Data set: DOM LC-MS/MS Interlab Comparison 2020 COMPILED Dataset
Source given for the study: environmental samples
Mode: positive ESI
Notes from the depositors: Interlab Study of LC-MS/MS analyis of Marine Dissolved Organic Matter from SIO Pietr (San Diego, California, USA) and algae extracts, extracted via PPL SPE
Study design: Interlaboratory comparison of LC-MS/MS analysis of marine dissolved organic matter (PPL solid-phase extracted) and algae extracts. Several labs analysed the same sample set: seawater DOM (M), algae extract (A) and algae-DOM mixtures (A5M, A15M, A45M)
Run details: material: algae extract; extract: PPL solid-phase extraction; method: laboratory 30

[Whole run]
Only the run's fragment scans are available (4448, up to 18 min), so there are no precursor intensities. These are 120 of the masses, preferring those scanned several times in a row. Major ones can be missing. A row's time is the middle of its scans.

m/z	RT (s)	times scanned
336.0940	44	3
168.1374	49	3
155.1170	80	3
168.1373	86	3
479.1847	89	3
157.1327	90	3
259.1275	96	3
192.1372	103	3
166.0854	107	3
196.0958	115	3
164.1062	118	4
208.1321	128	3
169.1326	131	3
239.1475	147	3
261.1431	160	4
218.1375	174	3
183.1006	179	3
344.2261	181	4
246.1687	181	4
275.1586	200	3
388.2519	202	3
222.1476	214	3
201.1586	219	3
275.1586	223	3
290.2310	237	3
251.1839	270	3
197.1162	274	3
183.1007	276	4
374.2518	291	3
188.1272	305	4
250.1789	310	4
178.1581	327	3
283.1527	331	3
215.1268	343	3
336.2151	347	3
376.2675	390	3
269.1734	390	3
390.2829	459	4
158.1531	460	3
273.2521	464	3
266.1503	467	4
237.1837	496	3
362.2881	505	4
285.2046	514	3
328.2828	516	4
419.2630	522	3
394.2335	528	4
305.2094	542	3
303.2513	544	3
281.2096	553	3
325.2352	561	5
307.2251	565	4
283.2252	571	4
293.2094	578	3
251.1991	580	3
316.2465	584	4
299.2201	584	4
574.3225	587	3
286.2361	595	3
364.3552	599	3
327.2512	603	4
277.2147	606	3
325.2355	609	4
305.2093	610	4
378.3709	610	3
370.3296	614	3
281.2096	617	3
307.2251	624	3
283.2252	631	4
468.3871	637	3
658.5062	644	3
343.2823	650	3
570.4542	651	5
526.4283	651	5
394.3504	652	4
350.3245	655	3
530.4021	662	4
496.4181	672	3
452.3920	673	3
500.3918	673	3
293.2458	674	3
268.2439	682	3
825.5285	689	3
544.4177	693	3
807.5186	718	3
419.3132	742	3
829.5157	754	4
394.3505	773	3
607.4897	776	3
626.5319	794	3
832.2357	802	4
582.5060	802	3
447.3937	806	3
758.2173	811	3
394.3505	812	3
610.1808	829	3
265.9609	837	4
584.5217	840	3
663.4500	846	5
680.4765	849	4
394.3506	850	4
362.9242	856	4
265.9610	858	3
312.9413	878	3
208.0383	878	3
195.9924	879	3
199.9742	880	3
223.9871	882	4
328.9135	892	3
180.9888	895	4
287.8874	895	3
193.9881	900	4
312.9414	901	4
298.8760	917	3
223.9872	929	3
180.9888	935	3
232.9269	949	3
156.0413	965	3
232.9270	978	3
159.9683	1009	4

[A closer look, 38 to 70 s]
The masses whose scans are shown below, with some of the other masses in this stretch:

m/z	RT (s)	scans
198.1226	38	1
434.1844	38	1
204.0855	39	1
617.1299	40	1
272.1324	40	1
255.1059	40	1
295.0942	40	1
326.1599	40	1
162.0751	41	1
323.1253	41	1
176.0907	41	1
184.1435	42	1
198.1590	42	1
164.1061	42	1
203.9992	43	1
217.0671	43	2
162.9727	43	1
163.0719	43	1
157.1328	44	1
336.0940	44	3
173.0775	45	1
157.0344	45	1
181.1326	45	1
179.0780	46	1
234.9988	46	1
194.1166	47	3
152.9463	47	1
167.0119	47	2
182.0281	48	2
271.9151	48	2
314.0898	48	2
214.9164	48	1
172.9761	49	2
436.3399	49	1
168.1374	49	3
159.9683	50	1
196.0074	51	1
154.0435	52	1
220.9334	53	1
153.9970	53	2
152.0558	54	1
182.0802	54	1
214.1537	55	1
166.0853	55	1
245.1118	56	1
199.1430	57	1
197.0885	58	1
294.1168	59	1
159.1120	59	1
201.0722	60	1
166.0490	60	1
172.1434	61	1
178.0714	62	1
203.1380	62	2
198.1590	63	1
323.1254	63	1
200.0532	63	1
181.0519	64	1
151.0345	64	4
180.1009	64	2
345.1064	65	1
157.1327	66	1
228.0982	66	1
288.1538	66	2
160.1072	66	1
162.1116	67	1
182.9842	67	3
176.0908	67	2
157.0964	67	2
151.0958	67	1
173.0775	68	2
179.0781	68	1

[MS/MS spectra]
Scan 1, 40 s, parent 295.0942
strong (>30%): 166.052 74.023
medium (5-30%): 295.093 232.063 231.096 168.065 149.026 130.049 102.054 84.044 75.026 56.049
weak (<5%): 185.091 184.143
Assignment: [M+H]+ of C10H18N2O6S; best candidate, uncertain: gamma-Glutamyl-methionine sulfoxide, C[S+]([O-])CCC(NC(=O)CCC(N)C(=O)O)C(=O)O. (p = 0.55). Likely class: Carboxylic acids and derivatives.
Peaks:
56.049: C3H6N+
74.023: C2H4NO2+
75.026: C3H7S+
84.044: C4H6NO+
102.054: C4H8NO2+
130.049: C5H8NO3+
149.026: C5H9O3S+
166.052: C5H12NO3S+
168.065: C8H10NO3+
185.091: C8H13N2O3+
231.096: C9H15N2O5+
232.063: C9H14NO4S+
295.093: C10H19N2O6S+ (precursor)
Structure candidates for C10H18N2O6S [M+H]+, most likely first:
55% gamma-Glutamyl-methionine sulfoxide, C[S+]([O-])CCC(NC(=O)CCC(N)C(=O)O)C(=O)O
4% C[S+]([O-])CCC(NC(=O)C(N)CCC(=O)O)C(=O)O
41% not listed

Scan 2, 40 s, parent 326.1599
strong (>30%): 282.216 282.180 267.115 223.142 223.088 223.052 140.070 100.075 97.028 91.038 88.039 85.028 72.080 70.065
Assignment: Small ions: 140.070 C7H10NO2+, 100.075 C5H10NO+, 97.028 C5H5O2+, 91.038 C3H7O3+, 88.039 C3H6NO2+, 85.028 C4H5O2+, 72.080 C4H10N+, 70.065 C4H8N+. No confident formula. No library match.

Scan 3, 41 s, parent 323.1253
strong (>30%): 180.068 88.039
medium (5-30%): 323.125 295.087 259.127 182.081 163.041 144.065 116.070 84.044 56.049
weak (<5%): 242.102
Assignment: C12H23N2O6S+; most likely C12H22N2O6S as [M+H]+. No structure assigned. (p = 0.98). Likely class: Carboxylic acids and derivatives.
Peaks:
56.049: C3H6N+
84.044: C4H6NO+
88.039: C3H6NO2+
116.070: C5H10NO2+
144.065: C6H10NO3+
163.041: C6H11O3S+
180.068: C6H14NO3S+
182.081: C9H12NO3+
242.102: C11H16NO5+
259.127: C11H19N2O5+
323.125: C12H23N2O6S+ (precursor)
Structure candidates for C12H22N2O6S [M+H]+, most likely first:
12% COC(=O)C(N)CCC(=O)NC(CC[S+](C)[O-])C(=O)OC (in silico)
88% not listed

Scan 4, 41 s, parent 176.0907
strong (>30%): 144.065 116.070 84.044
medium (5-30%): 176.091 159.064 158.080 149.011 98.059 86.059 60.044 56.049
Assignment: [M+H]+ of C7H13NO4; best candidate, uncertain: dimethyl 2-aminopentanedioate, COC(=O)CCC(N)C(=O)OC. (p = 0.69). Likely class: Carboxylic acids and derivatives.
Peaks:
56.049: C3H6N+
60.044: C2H6NO+
84.044: C4H6NO+
86.059: C4H8NO+
98.059: C5H8NO+
116.070: C5H10NO2+
144.065: C6H10NO3+
158.080: C7H12NO3+
159.064: C7H11O4+
176.091: C7H14NO4+ (precursor)
Structure candidates for C7H13NO4 [M+H]+, most likely first:
69% dimethyl 2-aminopentanedioate, COC(=O)CCC(N)C(=O)OC
31% not listed

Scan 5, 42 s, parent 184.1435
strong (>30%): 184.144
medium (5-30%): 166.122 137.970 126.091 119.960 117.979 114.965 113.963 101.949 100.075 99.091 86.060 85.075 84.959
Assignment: Best ion formula, uncertain: C9H18N3O+. This spectrum alone may not be enough to confirm it.

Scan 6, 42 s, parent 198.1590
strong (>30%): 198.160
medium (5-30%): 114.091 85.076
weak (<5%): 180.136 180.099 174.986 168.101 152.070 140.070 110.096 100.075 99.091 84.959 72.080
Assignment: Best ion formula, uncertain: C10H20N3O+. (p = 0.65).
Peaks:
72.080: C4H10N+
85.076: C4H9N2+
99.091: C5H11N2+
100.075: C5H10NO+
110.096: C7H12N+
114.091: C6H12NO+
198.160: C10H20N3O+ (precursor)

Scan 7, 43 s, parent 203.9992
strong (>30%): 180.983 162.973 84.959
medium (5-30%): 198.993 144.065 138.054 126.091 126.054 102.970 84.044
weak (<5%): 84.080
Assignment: Likely inorganic or metal-containing ion. (p = 0.80)

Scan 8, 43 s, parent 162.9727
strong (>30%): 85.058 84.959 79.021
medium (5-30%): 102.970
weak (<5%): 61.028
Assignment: Likely inorganic or metal-containing ion. A better scan would help confirm this. (p = 0.78)

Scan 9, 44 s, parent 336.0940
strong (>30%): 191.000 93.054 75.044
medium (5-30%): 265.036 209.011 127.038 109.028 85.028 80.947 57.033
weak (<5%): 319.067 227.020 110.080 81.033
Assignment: [M+NH4]+ of C9H18O10S; a weak lead is O=S(=O)(O)CC1OC(OCC(O)CO)C(O)C(O)C1O or something close to it. (p = 0.52). Likely class: Glycerolipids.
Peaks:
57.033: C3H5O+
75.044: C3H7O2+
81.033: C5H5O+
85.028: C4H5O2+
93.054: C3H9O3+
109.028: C6H5O2+
127.038: C6H7O3+
191.000: C6H7O5S+
209.011: C6H9O6S+
227.020: C6H11O7S+
265.036: C9H13O7S+
319.067: C9H19O10S+

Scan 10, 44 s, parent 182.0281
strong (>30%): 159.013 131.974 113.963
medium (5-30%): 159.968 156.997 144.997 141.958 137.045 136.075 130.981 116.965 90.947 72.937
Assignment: Likely inorganic or metal-containing ion. A better scan would help confirm this. (p = 0.78)

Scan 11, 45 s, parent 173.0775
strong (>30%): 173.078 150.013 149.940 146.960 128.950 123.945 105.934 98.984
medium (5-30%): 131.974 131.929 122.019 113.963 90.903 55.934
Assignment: Best ion formula, uncertain: C6H14NaO4+. A better scan would help confirm this. Much of the strong signal is not assigned to this ion.

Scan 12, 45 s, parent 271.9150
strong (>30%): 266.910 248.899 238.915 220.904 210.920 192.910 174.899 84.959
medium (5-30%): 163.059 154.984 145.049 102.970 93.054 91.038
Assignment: Likely inorganic or metal-containing ion. (p = 0.80)

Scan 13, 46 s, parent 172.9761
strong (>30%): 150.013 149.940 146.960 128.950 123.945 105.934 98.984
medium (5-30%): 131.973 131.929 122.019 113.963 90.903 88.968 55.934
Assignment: Likely inorganic or metal-containing ion. (p = 0.80)

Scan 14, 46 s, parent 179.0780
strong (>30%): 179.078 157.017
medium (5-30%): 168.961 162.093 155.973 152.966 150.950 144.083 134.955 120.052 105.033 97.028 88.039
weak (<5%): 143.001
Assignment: The ion is C7H12N2NaO2+. Another ion of the same compound would help confirm this.

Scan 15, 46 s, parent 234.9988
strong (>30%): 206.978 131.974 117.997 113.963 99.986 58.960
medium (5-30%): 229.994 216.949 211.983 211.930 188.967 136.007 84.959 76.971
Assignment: Likely inorganic or metal-containing ion. (p = 0.80)

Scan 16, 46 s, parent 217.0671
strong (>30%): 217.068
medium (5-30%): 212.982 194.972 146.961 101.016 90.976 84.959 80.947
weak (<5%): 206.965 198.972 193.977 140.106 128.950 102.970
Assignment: Best ion formula, uncertain: C7H14NaO6+. A better scan would help confirm this.

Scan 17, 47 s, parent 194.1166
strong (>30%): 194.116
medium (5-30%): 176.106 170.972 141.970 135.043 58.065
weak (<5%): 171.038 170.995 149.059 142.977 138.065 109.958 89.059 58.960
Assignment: The ion is C11H16NO2+.

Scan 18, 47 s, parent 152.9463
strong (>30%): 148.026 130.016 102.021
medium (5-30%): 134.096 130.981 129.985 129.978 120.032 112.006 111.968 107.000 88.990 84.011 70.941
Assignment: No confident formula. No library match.

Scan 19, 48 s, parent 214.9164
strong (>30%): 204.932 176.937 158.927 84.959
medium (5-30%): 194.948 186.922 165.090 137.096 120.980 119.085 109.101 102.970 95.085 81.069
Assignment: Likely inorganic or metal-containing ion. (p = 0.80)

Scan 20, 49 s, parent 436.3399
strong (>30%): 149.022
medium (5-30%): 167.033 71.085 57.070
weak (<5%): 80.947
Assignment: C26H46NO4+; most likely C26H42O4 as [M+NH4]+. No structure assigned. (p = 0.92). Likely class: Benzene and substituted derivatives.
Peaks:
57.070: C4H9+
71.085: C5H11+
149.022: C8H5O3+
167.033: C8H7O4+
Structure candidates for C26H42O4 [M+NH4]+, most likely first:
11% Dinonyl phthalate, CCCCCCCCCOC(=O)c1ccccc1C(=O)OCCCCCCCCC
5% Octyl decyl phthalate, CCCCCCCCCCOC(=O)c1ccccc1C(=O)OCCCCCCCC
4% 1-O-heptyl 2-O-undecyl benzene-1,2-dicarboxylate, CCCCCCCCCCCOC(=O)c1ccccc1C(=O)OCCCCCCC
3% bis(2-ethylheptyl) benzene-1,2-dicarboxylate, CCCCCC(CC)COC(=O)c1ccccc1C(=O)OCC(CC)CCCCC
77% not listed

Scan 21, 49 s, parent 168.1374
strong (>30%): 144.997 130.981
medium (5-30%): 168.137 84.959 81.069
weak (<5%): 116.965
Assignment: Best ion formula, uncertain: C10H18NO+. A better scan would help confirm this. Much of the strong signal is not assigned to this ion.

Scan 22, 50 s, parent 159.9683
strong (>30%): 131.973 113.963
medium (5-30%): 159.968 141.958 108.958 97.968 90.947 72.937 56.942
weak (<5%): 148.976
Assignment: Likely inorganic or metal-containing ion. (p = 0.80)

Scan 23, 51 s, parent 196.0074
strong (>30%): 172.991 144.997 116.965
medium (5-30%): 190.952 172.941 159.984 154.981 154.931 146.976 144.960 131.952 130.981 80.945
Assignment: Likely inorganic or metal-containing ion. (p = 0.80)

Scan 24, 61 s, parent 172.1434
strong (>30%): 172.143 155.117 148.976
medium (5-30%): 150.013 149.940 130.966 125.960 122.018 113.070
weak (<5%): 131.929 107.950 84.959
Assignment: The ion is C8H18N3O+. (p = 0.96).
Peaks:
113.070: C5H9N2O+
155.117: C8H15N2O+
172.143: C8H18N3O+ (precursor)

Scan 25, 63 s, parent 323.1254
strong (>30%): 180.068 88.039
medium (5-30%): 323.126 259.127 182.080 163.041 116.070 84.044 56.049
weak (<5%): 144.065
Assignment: C12H23N2O6S+; most likely C12H22N2O6S as [M+H]+. No structure assigned. (p = 0.98). Likely class: Carboxylic acids and derivatives.
Peaks:
56.049: C3H6N+
84.044: C4H6NO+
88.039: C3H6NO2+
116.070: C5H10NO2+
144.065: C6H10NO3+
163.041: C6H11O3S+
180.068: C6H14NO3S+
182.080: C9H12NO3+
259.127: C11H19N2O5+
323.126: C12H23N2O6S+ (precursor)
Structure candidates for C12H22N2O6S [M+H]+, most likely first:
12% COC(=O)C(N)CCC(=O)NC(CC[S+](C)[O-])C(=O)OC (in silico)
88% not listed

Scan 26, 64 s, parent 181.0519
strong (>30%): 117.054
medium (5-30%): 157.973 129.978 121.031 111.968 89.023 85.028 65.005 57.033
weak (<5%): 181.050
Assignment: C6H13O4S+; most likely C6H12O4S as [M+H]+. No structure assigned. (p = 0.91).
Peaks:
57.033: C3H5O+
65.005: CH5OS+
85.028: C4H5O2+
89.023: C3H5O3+
117.054: C5H9O3+
121.031: C4H9O2S+
181.050: C6H13O4S+ (precursor)

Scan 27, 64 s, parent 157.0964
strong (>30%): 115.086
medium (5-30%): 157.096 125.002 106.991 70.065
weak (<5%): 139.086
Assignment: C7H13N2O2+; most likely C7H12N2O2 as [M+H]+. No structure assigned. (p = 0.83).
Peaks:
70.065: C4H8N+
115.086: C5H11N2O+
139.086: C7H11N2O+
157.096: C7H13N2O2+ (precursor)
Structure candidates for C7H12N2O2 [M+H]+, most likely first:
33% CC(=O)NC1CCCNC1=O
67% not listed

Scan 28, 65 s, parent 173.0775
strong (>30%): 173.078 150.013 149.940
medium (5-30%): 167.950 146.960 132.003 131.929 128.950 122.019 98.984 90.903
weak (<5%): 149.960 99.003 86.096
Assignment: Likely inorganic or metal-containing ion. A better scan would help confirm this. (p = 0.78)

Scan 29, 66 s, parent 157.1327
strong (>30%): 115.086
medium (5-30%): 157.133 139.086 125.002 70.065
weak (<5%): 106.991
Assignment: C8H17N2O+; most likely C8H16N2O as [M+H]+. No structure assigned. (p = 0.86).
Peaks:
70.065: C4H8N+
115.086: C5H11N2O+
157.133: C8H17N2O+ (precursor)

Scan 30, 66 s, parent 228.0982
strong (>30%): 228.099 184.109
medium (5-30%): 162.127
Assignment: C12H15NNaO2+; most likely C12H15NO2 as [M+Na]+. No structure assigned. Another ion of the same compound would help confirm this. (p = 0.79).
Peaks:
184.109: C11H15NNa+
228.099: C12H15NNaO2+ (precursor)

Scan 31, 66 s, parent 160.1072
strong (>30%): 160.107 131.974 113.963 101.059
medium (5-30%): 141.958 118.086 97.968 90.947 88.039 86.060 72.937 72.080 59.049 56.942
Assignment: C6H14N3O2+; most likely C6H13N3O2 as [M+H]+. No structure assigned. Much of the strong signal is not assigned to this ion.

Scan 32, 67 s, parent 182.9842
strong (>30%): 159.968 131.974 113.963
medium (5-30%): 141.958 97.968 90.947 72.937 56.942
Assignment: Likely inorganic or metal-containing ion. (p = 0.80)

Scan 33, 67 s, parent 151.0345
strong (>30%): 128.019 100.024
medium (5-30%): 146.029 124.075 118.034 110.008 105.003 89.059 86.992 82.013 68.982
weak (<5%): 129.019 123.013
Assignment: Likely magnesium adduct ion: MgC5H7N2O2+. A better scan would help confirm this. (p = 0.77)

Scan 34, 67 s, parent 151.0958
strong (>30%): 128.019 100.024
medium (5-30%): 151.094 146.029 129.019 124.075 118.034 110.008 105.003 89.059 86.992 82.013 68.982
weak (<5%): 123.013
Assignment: The ion is C6H15O4+. Much of the strong signal is not assigned to this ion.

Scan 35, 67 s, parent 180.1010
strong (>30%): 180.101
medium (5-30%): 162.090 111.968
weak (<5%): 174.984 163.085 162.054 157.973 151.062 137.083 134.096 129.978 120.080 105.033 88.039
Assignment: C10H14NO2+; most likely C10H13NO2 as [M+H]+. No structure assigned. (p = 0.81).
Peaks:
88.039: C3H6NO2+
105.033: C7H5O+
120.080: C8H10N+
134.096: C9H12N+
137.083: C8H11NO+•
151.062: C8H9NO2+•
162.090: C10H12NO+
180.101: C10H14NO2+ (precursor)

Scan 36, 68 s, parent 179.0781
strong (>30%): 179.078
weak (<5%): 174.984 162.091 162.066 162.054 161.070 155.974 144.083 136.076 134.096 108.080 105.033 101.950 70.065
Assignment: Comes out with scan 27, and together they fit one molecule, C7H12N2O2, as [M+H]+ there and [M+Na]+ here. That would make the ion C7H12N2NaO2+.

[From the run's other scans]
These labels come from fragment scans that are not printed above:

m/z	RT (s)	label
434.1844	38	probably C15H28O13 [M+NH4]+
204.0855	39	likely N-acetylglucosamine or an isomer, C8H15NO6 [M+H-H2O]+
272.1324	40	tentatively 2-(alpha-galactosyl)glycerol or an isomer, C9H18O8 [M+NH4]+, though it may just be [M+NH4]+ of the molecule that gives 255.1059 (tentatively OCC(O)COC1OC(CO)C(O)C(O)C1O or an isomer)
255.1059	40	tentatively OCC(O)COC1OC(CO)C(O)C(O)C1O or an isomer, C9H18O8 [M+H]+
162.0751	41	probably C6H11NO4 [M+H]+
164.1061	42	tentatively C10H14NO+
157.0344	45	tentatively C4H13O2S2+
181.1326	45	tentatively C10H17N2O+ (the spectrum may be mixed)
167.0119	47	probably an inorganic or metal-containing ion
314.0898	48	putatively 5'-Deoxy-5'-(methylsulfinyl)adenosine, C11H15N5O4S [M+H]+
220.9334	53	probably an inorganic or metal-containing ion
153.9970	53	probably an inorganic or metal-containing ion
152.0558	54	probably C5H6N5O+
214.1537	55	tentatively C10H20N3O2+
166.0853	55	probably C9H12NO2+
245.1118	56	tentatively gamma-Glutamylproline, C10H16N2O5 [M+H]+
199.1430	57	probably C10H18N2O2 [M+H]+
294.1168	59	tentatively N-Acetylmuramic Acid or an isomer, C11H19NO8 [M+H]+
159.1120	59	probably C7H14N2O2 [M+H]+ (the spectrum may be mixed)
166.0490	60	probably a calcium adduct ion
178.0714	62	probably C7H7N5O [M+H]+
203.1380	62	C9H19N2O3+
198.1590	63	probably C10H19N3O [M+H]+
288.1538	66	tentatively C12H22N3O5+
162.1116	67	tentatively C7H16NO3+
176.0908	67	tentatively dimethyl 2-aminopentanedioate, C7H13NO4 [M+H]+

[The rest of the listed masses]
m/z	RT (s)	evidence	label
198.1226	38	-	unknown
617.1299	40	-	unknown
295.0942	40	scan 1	tentatively gamma-Glutamyl-methionine sulfoxide, C10H18N2O6S [M+H]+
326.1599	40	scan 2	unknown
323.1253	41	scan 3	probably C12H22N2O6S [M+H]+
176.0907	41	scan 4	tentatively dimethyl 2-aminopentanedioate, C7H13NO4 [M+H]+
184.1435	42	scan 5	tentatively C9H18N3O+
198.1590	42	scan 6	tentatively C10H20N3O+
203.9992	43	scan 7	probably an inorganic or metal-containing ion
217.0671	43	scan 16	tentatively C7H14NaO6+
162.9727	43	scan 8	probably an inorganic or metal-containing ion
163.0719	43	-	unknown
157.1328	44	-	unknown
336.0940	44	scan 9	tentatively O=S(=O)(O)CC1OC(OCC(O)CO)C(O)C(O)C1O or an isomer, C9H18O10S [M+NH4]+
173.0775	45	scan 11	tentatively C6H14NaO4+ (the spectrum may be mixed)
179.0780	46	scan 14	probably C7H12N2NaO2+
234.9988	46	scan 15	probably an inorganic or metal-containing ion
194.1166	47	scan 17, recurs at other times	probably C11H16NO2+ (perhaps background, or a peak's tail)
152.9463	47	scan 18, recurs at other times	unknown (perhaps background, or a peak's tail)
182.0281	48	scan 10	probably an inorganic or metal-containing ion
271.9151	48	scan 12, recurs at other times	probably an inorganic or metal-containing ion (perhaps background, or a peak's tail)
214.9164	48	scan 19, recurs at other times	probably an inorganic or metal-containing ion (perhaps background, or a peak's tail)
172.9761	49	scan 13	probably an inorganic or metal-containing ion
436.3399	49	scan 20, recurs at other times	probably C26H42O4 [M+NH4]+ (perhaps background, or a peak's tail)
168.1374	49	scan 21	tentatively C10H18NO+ (the spectrum may be mixed)
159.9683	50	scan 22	probably an inorganic or metal-containing ion
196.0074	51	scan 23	probably an inorganic or metal-containing ion
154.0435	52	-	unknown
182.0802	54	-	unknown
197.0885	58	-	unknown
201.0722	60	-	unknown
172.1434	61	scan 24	C8H18N3O+
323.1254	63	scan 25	probably C12H22N2O6S [M+H]+
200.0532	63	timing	probably [M+Na]+ of the molecule that gives 178.0714 (C7H7N5O)
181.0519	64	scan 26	probably C6H12O4S [M+H]+
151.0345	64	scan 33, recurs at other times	probably a magnesium adduct ion (perhaps background, or a peak's tail)
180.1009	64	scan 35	probably C10H13NO2 [M+H]+
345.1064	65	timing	probably [M+Na]+ of the molecule that gives 323.1254 (C12H22N2O6S)
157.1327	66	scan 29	probably C8H16N2O [M+H]+
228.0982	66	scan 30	probably C12H15NO2 [M+Na]+
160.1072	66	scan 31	probably C6H13N3O2 [M+H]+ (the spectrum may be mixed)
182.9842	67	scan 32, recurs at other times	probably an inorganic or metal-containing ion (perhaps background, or a peak's tail)
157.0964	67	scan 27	probably C7H12N2O2 [M+H]+
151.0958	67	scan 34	probably C6H15O4+ (the spectrum may be mixed)
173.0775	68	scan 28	probably an inorganic or metal-containing ion
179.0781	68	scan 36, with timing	probably [M+Na]+ of the molecule that gives 157.0964 (C7H12N2O2)

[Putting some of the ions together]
- At 62 s, 2 masses probably come from one molecule, C7H7N5O: 178.0714 [M+H]+ and 200.0532 [M+Na]+.
- At 63 s, 2 masses probably come from one molecule, C12H22N2O6S: 323.1254 [M+H]+ and 345.1064 [M+Na]+.
- At 67 s, 2 masses probably come from one molecule, C7H12N2O2: 157.0964 [M+H]+ and 179.0781 [M+Na]+.